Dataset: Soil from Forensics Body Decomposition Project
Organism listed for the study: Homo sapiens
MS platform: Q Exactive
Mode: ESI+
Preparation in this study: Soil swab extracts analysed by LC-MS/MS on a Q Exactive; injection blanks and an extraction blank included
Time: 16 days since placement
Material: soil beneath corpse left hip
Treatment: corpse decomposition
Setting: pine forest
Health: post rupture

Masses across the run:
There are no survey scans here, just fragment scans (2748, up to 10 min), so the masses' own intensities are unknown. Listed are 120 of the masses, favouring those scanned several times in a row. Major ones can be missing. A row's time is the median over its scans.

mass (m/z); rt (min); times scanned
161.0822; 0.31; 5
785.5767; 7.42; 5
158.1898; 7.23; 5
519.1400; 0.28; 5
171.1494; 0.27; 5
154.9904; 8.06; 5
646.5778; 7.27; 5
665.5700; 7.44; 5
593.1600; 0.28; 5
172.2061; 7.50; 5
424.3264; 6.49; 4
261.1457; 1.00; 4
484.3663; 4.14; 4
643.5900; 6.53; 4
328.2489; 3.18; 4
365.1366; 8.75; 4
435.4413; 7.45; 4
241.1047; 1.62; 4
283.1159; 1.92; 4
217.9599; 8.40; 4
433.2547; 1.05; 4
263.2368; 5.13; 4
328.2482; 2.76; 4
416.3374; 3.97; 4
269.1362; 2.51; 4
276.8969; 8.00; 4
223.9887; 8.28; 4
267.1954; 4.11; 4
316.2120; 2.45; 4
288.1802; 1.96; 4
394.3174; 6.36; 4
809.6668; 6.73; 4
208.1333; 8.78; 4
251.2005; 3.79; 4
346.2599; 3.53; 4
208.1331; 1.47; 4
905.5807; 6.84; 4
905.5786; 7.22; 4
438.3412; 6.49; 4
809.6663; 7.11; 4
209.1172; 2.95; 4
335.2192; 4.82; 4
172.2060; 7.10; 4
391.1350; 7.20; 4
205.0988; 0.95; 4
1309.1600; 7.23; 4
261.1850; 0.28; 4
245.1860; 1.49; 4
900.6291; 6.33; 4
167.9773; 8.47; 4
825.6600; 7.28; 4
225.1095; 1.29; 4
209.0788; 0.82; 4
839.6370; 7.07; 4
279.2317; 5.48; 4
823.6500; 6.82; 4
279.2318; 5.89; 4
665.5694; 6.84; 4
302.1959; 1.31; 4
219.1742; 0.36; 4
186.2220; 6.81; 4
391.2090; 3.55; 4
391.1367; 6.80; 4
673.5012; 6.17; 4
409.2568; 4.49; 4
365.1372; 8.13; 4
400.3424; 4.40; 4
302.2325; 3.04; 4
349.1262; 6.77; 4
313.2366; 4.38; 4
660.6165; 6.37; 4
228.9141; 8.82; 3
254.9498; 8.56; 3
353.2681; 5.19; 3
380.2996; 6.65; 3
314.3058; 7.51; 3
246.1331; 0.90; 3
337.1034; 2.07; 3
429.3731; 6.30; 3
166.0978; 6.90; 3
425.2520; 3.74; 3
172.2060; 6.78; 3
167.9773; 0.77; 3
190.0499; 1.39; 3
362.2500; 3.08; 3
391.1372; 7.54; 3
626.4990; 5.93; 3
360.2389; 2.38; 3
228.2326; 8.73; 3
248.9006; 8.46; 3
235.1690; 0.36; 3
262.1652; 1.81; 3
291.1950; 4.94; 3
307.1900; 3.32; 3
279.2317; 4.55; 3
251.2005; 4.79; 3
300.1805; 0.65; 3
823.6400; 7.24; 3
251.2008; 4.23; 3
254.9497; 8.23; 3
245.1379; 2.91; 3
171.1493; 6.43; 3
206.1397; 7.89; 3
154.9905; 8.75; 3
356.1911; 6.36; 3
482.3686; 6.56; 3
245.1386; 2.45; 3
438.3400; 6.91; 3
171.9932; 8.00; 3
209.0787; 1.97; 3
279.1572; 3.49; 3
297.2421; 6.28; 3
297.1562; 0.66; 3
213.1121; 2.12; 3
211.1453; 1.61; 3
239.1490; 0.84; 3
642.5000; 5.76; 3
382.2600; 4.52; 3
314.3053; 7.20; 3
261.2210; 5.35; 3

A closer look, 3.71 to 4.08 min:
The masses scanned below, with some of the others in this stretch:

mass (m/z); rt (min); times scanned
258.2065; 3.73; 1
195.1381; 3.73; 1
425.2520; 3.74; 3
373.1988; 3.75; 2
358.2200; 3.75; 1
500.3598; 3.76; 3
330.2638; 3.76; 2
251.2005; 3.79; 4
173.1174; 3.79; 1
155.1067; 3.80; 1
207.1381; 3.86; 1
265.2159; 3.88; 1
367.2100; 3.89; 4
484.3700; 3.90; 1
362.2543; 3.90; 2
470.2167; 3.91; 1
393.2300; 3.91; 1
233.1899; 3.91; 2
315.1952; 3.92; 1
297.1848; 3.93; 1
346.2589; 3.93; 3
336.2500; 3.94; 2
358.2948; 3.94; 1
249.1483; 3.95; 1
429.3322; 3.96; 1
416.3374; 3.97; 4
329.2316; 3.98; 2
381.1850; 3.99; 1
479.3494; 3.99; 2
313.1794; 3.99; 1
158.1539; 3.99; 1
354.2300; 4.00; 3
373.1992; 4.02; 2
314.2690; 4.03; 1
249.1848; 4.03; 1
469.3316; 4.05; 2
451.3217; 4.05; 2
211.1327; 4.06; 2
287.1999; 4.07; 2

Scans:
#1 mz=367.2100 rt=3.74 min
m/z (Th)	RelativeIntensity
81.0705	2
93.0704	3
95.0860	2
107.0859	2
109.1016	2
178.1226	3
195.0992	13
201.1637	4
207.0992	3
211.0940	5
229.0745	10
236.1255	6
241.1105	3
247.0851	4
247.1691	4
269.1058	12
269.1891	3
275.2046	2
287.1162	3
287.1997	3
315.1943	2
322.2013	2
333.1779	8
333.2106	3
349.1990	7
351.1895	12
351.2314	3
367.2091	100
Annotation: Precursor loses H2O to 349.1990. Low-mass fragments fit 109.1016 C8H13+, 107.0859 C8H11+, 95.0860 C7H11+, 93.0704 C7H9+, 81.0705 C6H9+. No formula scored well. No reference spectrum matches.

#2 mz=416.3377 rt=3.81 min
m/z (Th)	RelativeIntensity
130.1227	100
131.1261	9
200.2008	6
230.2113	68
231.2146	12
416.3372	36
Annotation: Ranked ion formulas (unconfirmed): C23H46NO5+ 0.87. If right, neutral C23H45NO5, [M+H]+. Under C23H46NO5+: assigned product ions: 230.2113 C13H28NO2+, 200.2008 C12H26NO+, 130.1227 C7H16NO+. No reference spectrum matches.

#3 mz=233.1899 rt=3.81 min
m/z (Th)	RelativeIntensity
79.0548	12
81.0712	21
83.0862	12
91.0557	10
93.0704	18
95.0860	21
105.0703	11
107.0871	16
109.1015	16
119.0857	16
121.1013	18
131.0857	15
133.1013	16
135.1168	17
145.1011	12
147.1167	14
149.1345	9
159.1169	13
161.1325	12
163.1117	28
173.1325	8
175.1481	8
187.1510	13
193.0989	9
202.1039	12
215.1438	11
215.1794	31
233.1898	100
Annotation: The ion is C16H25O+. (p = 1.00).
Peak assignments:
79.0548 = C6H7+ (C10H18O lost)
83.0862 = C6H11+ (C10H14O lost)
93.0704 = C7H9+ (C9H16O lost)
95.0860 = C7H11+ (C9H14O lost)
105.0703 = C8H9+ (C8H16O lost)
109.1015 = C8H13+ (C8H12O lost)
119.0857 = C9H11+ (C7H14O lost)
131.0857 = C10H11+ (C6H14O lost)
145.1011 = C11H13+ (C5H12O lost)
147.1167 = C11H15+ (C5H10O lost)
159.1169 = C12H15+ (C4H10O lost)
161.1325 = C12H17+ (C4H8O lost)
163.1117 = C11H15O+ (C5H10 lost)
173.1325 = C13H17+ (C3H8O lost)
175.1481 = C13H19+ (C3H6O lost)
215.1794 = C16H23+ (H2O lost)
233.1898 = C16H25O+ (precursor)

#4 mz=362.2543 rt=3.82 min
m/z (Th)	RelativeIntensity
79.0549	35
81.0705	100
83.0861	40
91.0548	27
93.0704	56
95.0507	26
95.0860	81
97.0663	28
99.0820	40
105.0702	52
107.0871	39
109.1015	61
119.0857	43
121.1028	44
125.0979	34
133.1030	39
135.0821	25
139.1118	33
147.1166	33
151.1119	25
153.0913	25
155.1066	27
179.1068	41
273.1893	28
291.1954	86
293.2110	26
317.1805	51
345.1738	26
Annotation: The ion is C18H36NO6+. (p = 1.00).
Peak assignments:
79.0549 = C6H7+
81.0705 = C6H9+
83.0861 = C6H11+
91.0548 = C7H7+
93.0704 = C7H9+
95.0860 = C7H11+
105.0702 = C8H9+
109.1015 = C8H13+
119.0857 = C9H11+
139.1118 = C9H15O+
147.1166 = C11H15+
151.1119 = C10H15O+
153.0913 = C9H13O2+
155.1066 = C9H15O2+
179.1068 = C11H15O2+
291.1954 = C18H27O3+

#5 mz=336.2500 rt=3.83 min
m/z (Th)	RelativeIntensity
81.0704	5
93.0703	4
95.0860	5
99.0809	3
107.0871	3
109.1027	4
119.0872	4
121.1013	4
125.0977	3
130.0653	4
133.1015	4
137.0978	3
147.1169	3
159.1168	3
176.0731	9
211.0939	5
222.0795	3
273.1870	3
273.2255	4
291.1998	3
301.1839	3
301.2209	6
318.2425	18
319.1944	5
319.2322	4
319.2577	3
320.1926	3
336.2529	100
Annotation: Best ion formula, uncertain: C18H35NNaO3+. This ion alone may not settle the call.

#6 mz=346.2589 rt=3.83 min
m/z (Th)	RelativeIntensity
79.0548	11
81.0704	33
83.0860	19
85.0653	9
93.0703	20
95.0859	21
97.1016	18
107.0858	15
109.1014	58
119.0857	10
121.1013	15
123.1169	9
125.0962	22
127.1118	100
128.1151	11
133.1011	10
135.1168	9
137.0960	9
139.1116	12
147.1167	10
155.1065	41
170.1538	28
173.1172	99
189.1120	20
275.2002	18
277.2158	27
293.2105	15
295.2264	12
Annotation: The ion is C18H36NO5+. (p = 1.00).
Peak assignments:
79.0548 = C6H7+
81.0704 = C6H9+
83.0860 = C6H11+
85.0653 = C5H9O+
93.0703 = C7H9+
95.0859 = C7H11+
97.1016 = C7H13+
107.0858 = C8H11+
109.1014 = C8H13+
119.0857 = C9H11+
123.1169 = C9H15+
125.0962 = C8H13O+
127.1118 = C8H15O+
137.0960 = C9H13O+
139.1116 = C9H15O+
147.1167 = C11H15+
155.1065 = C9H15O2+ (C9H21NO3 lost)
170.1538 = C10H20NO+ (C8H16O4 lost)
173.1172 = C9H17O3+ (C9H19NO2 lost)
189.1120 = C9H17O4+ (C9H19NO lost)
275.2002 = C18H27O2+
293.2105 = C18H29O3+ (2 H2O + NH3 lost)

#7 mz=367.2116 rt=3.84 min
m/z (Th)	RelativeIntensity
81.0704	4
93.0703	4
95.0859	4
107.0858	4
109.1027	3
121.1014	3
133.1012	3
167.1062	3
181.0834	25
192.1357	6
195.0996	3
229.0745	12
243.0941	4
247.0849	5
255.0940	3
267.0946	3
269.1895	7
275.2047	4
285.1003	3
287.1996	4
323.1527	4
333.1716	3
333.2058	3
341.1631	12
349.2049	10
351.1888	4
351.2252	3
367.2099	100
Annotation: Best ion formula, uncertain: C20H31O6+.

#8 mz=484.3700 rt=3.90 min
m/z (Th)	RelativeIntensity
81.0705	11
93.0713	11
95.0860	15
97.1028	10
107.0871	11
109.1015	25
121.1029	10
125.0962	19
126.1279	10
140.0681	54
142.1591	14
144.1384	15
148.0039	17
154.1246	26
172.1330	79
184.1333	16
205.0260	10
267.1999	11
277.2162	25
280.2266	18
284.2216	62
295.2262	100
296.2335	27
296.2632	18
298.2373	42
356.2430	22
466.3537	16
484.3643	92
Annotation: Low-mass fragments fit 144.1384 C8H18NO+, 142.1591 C9H20N+, 126.1279 C8H16N+, 125.0962 C8H13O+, 109.1015 C8H13+, 95.0860 C7H11+, 81.0705 C6H9+. No formula scored well. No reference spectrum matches.

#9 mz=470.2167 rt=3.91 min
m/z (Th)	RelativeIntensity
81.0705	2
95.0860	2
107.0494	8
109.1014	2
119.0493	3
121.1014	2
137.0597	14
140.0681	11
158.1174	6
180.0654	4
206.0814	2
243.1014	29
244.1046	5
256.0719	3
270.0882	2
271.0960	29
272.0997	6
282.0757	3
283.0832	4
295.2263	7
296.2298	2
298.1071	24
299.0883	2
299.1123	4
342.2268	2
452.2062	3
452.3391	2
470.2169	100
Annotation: Best ion formula, uncertain: C26H32NO7+. (p = 0.55).
Peak assignments:
81.0705 = C6H9+
95.0860 = C7H11+
107.0494 = C7H7O+
109.1014 = C8H13+
119.0493 = C8H7O+
137.0597 = C8H9O2+
158.1174 = C8H16NO2+
180.0654 = C9H10NO3+
206.0814 = C11H12NO3+
243.1014 = C15H15O3+
271.0960 = C16H15O4+ (C10H17NO3 lost)
282.0757 = C16H12NO4+ (C10H20O3 lost)
298.1071 = C17H16NO4+ (C9H16O3 lost)
452.2062 = C26H30NO6+ (H2O lost)
470.2169 = C26H32NO7+ (precursor)

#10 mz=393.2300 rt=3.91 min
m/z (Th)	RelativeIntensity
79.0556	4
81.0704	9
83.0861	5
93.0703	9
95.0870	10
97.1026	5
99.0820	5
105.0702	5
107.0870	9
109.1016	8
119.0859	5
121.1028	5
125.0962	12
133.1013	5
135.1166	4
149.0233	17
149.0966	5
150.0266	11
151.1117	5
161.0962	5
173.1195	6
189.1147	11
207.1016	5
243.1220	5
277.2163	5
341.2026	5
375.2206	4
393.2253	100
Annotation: Precursor loses H2O to 375.2206. Low-mass fragments fit 151.1117 C10H15O+, 149.0966 C10H13O+, 125.0962 C8H13O+, 119.0859 C9H11+, 109.1016 C8H13+, 105.0702 C8H9+, 93.0703 C7H9+, 83.0861 C6H11+, 81.0704 C6H9+. No formula scored well. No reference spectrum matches.

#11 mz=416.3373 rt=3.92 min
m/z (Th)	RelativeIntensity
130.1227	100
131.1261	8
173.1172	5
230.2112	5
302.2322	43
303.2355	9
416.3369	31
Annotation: Formula C23H45NO5 ([M+H]+), rings plus double bonds: 2. No structure assigned.
Peak assignments:
130.1227 = C7H16NO+
173.1172 = C9H17O3+
230.2112 = C13H28NO2+ (C10H18O3 lost)
302.2322 = C16H32NO4+ (C7H14O lost)
416.3369 = C23H46NO5+ (precursor)

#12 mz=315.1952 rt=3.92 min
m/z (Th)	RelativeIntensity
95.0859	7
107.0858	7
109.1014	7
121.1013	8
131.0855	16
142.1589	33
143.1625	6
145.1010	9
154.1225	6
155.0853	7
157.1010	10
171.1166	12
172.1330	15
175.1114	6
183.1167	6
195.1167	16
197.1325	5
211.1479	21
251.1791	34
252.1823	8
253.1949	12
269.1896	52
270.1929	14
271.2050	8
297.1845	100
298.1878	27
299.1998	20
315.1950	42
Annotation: The ion is C20H27O3+. (p = 1.00). Class: Prenol lipids.
Candidates for C20H28O4 [M+H-H2O]+, with the chance of each:
CC(C)(O)c1ccc2c(c1)C(O)CC1C(C)(C(=O)O)CCCC21C, p=0.16
other, p=0.84
Peak assignments:
95.0859 = C7H11+
107.0858 = C8H11+
109.1014 = C8H13+
131.0855 = C10H11+ (C10H16O3 lost)
145.1010 = C11H13+ (C9H14O3 lost)
155.0853 = C12H11+ (C8H16O3 lost)
157.1010 = C12H13+ (C8H14O3 lost)
171.1166 = C13H15+ (C7H12O3 lost)
175.1114 = C12H15O+ (C8H12O2 lost)
183.1167 = C14H15+ (C6H12O3 lost)
195.1167 = C15H15+ (C5H12O3 lost)
197.1325 = C15H17+ (C5H10O3 lost)
211.1479 = C16H19+ (C4H8O3 lost)
251.1791 = C19H23+ (CH2O2 + H2O lost)
253.1949 = C19H25+ (CH2O3 lost)
269.1896 = C19H25O+ (CH2O2 lost)
271.2050 = C19H27O+ (CO2 lost)
297.1845 = C20H25O2+ (H2O lost)
315.1950 = C20H27O3+ (precursor)

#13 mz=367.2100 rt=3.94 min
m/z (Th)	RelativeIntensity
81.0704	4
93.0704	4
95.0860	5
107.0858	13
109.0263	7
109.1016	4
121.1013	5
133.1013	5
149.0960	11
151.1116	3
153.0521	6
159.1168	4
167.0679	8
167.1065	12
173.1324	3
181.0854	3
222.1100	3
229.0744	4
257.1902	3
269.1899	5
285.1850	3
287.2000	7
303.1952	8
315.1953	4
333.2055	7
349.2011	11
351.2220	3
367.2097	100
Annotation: Precursor loses H2O to 349.2011, CH2O2 + H2O to 303.1952. Ranked ion formulas (unconfirmed): C20H31O6+ 0.68. Under C20H31O6+: fragment formulas: 349.2011 C20H29O5+, 303.1952 C19H27O3+, 287.2000 C19H27O2+, 285.1850 C19H25O2+, 269.1899 C19H25O+, 257.1902 C18H25O+, 181.0854 C10H13O3+, 173.1324 C13H17+, 167.1065 C10H15O2+, 159.1168 C12H15+, 151.1116 C10H15O+, 149.0960 C10H13O+, 109.1016 C8H13+, 107.0858 C8H11+, 95.0860 C7H11+, 93.0704 C7H9+, 81.0704 C6H9+. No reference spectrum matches.

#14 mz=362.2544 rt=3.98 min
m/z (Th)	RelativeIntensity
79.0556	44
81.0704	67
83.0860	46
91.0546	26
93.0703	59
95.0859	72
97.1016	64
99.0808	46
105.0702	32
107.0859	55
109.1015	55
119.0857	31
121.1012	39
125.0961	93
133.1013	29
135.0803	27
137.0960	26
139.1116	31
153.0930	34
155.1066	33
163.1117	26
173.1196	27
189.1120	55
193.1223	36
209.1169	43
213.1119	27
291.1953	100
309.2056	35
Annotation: The ion is C18H36NO6+. (p = 1.00).
Peak assignments:
81.0704 = C6H9+
83.0860 = C6H11+
91.0546 = C7H7+
93.0703 = C7H9+
95.0859 = C7H11+
97.1016 = C7H13+
99.0808 = C6H11O+
105.0702 = C8H9+
107.0859 = C8H11+
109.1015 = C8H13+
119.0857 = C9H11+
125.0961 = C8H13O+
135.0803 = C9H11O+
137.0960 = C9H13O+
139.1116 = C9H15O+
155.1066 = C9H15O2+
163.1117 = C11H15O+
173.1196 = C12H15N+•
189.1120 = C9H17O4+ (C9H19NO2 lost)
193.1223 = C12H17O2+
291.1953 = C18H27O3+
309.2056 = C18H29O4+ (2 H2O + NH3 lost)

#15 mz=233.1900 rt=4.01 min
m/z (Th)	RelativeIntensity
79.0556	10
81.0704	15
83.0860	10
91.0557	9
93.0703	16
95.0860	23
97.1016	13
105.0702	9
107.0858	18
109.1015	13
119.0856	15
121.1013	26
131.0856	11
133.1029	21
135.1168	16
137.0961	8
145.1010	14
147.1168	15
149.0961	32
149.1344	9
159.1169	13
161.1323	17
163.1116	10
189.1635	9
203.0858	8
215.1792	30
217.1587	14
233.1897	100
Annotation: The ion is C16H25O+. (p = 1.00).
Peak assignments:
81.0704 = C6H9+ (C10H16O lost)
83.0860 = C6H11+ (C10H14O lost)
93.0703 = C7H9+ (C9H16O lost)
95.0860 = C7H11+ (C9H14O lost)
97.1016 = C7H13+ (C9H12O lost)
105.0702 = C8H9+ (C8H16O lost)
107.0858 = C8H11+ (C8H14O lost)
109.1015 = C8H13+ (C8H12O lost)
119.0856 = C9H11+ (C7H14O lost)
131.0856 = C10H11+ (C6H14O lost)
137.0961 = C9H13O+ (C7H12 lost)
145.1010 = C11H13+ (C5H12O lost)
147.1168 = C11H15+ (C5H10O lost)
149.0961 = C10H13O+ (C6H12 lost)
159.1169 = C12H15+ (C4H10O lost)
161.1323 = C12H17+ (C4H8O lost)
163.1116 = C11H15O+ (C5H10 lost)
189.1635 = C14H21+ (C2H4O lost)
215.1792 = C16H23+ (H2O lost)
217.1587 = C15H21O+ (CH4 lost)
233.1897 = C16H25O+ (precursor)

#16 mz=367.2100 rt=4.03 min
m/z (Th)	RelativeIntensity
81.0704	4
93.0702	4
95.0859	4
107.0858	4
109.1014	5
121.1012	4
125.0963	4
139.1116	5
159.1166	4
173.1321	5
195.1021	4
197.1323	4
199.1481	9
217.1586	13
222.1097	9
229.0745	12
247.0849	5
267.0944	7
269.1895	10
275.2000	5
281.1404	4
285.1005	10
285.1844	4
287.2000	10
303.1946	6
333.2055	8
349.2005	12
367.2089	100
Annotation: Likely formula C18H32O6 ([M+Na]+, ion C18H32NaO6+). This scan alone may not settle the call. (p = 0.85).
Peak assignments:
81.0704 = C6H9+
93.0702 = C7H9+
95.0859 = C7H11+
107.0858 = C8H11+
109.1014 = C8H13+
125.0963 = C8H13O+
139.1116 = C9H15O+
159.1166 = C12H15+
173.1321 = C13H17+
195.1021 = C11H15O3+
197.1323 = C15H17+
199.1481 = C15H19+
217.1586 = C15H21O+
275.2000 = C18H27O2+
367.2089 = C18H32NaO6+ (precursor)

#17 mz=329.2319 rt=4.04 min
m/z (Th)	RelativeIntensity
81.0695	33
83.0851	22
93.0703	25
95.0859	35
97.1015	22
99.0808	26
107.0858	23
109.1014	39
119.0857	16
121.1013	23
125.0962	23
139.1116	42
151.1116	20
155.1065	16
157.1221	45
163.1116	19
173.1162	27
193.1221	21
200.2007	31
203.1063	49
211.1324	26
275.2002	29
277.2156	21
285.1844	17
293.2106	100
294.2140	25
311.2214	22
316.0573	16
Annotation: Likely formula C18H32O5 ([M+H]+, ion C18H33O5+). (p = 0.81).
Peak assignments:
81.0695 = C6H9+
83.0851 = C6H11+
93.0703 = C7H9+
95.0859 = C7H11+
97.1015 = C7H13+
99.0808 = C6H11O+
107.0858 = C8H11+
109.1014 = C8H13+
119.0857 = C9H11+
125.0962 = C8H13O+
139.1116 = C9H15O+ (C9H18O4 lost)
151.1116 = C10H15O+ (C8H18O4 lost)
155.1065 = C9H15O2+ (C9H18O3 lost)
157.1221 = C9H17O2+ (C9H16O3 lost)
163.1116 = C11H15O+
211.1324 = C12H19O3+ (C6H14O2 lost)
275.2002 = C18H27O2+ (3 H2O lost)
293.2106 = C18H29O3+ (2 H2O lost)
311.2214 = C18H31O4+ (H2O lost)

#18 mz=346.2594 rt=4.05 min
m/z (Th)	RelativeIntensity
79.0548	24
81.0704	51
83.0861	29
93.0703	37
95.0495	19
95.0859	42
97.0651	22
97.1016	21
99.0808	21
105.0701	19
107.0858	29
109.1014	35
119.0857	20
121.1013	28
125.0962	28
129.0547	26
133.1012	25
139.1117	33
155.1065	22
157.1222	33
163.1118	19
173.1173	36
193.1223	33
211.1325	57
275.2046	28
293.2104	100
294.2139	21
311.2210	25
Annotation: Appears at about the same time as scan 17, and together they fit one molecule, C18H32O5, as [M+H]+ there and [M+NH4]+ here. The ion is then C18H36NO5+.
Peak assignments:
79.0548 = C6H7+
81.0704 = C6H9+
83.0861 = C6H11+
93.0703 = C7H9+
95.0495 = C6H7O+
95.0859 = C7H11+
97.0651 = C6H9O+
97.1016 = C7H13+
99.0808 = C6H11O+
105.0701 = C8H9+
107.0858 = C8H11+
109.1014 = C8H13+
119.0857 = C9H11+
125.0962 = C8H13O+
129.0547 = C6H9O3+
139.1117 = C9H15O+
155.1065 = C9H15O2+ (C9H21NO3 lost)
157.1222 = C9H17O2+ (C9H19NO3 lost)
163.1118 = C11H15O+
173.1173 = C9H17O3+ (C9H19NO2 lost)
293.2104 = C18H29O3+ (2 H2O + NH3 lost)
311.2210 = C18H31O4+ (H2O + NH3 lost)

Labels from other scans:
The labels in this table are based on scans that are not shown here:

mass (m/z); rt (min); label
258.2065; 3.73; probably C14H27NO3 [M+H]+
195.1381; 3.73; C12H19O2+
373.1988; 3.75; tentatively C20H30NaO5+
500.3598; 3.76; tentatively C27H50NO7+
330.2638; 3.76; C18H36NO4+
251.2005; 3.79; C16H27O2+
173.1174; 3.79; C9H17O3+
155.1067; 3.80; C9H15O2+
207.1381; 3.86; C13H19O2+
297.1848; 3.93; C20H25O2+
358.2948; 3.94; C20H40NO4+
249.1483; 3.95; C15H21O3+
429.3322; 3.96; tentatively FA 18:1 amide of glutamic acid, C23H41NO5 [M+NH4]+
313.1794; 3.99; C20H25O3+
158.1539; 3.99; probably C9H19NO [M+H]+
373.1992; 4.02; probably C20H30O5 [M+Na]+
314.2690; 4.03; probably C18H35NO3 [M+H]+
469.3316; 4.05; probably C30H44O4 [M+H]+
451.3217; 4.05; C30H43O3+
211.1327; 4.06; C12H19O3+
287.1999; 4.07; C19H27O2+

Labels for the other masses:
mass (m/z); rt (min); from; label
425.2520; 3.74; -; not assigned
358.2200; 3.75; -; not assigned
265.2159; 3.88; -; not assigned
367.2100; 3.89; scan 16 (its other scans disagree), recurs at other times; probably C18H32O6 [M+Na]+ (perhaps background, or a peak's tail)
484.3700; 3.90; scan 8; not assigned
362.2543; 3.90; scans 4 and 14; C18H36NO6+
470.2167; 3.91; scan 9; tentatively C26H32NO7+
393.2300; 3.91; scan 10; not assigned
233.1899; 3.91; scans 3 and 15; C16H25O+
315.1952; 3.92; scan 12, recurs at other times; C20H27O3+ (perhaps background, or a peak's tail)
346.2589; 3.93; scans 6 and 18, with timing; probably [M+NH4]+ of the molecule that gives 329.2316 (C18H32O5)
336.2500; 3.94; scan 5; tentatively C18H35NNaO3+
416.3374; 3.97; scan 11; probably C23H45NO5 [M+H]+
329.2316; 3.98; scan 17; probably C18H32O5 [M+H]+
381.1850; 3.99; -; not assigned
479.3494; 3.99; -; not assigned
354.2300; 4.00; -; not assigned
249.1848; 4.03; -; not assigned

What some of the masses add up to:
- At 3.98 min, 2 masses probably come from one molecule, C18H32O5: 329.2316 [M+H]+ and 346.2589 [M+NH4]+.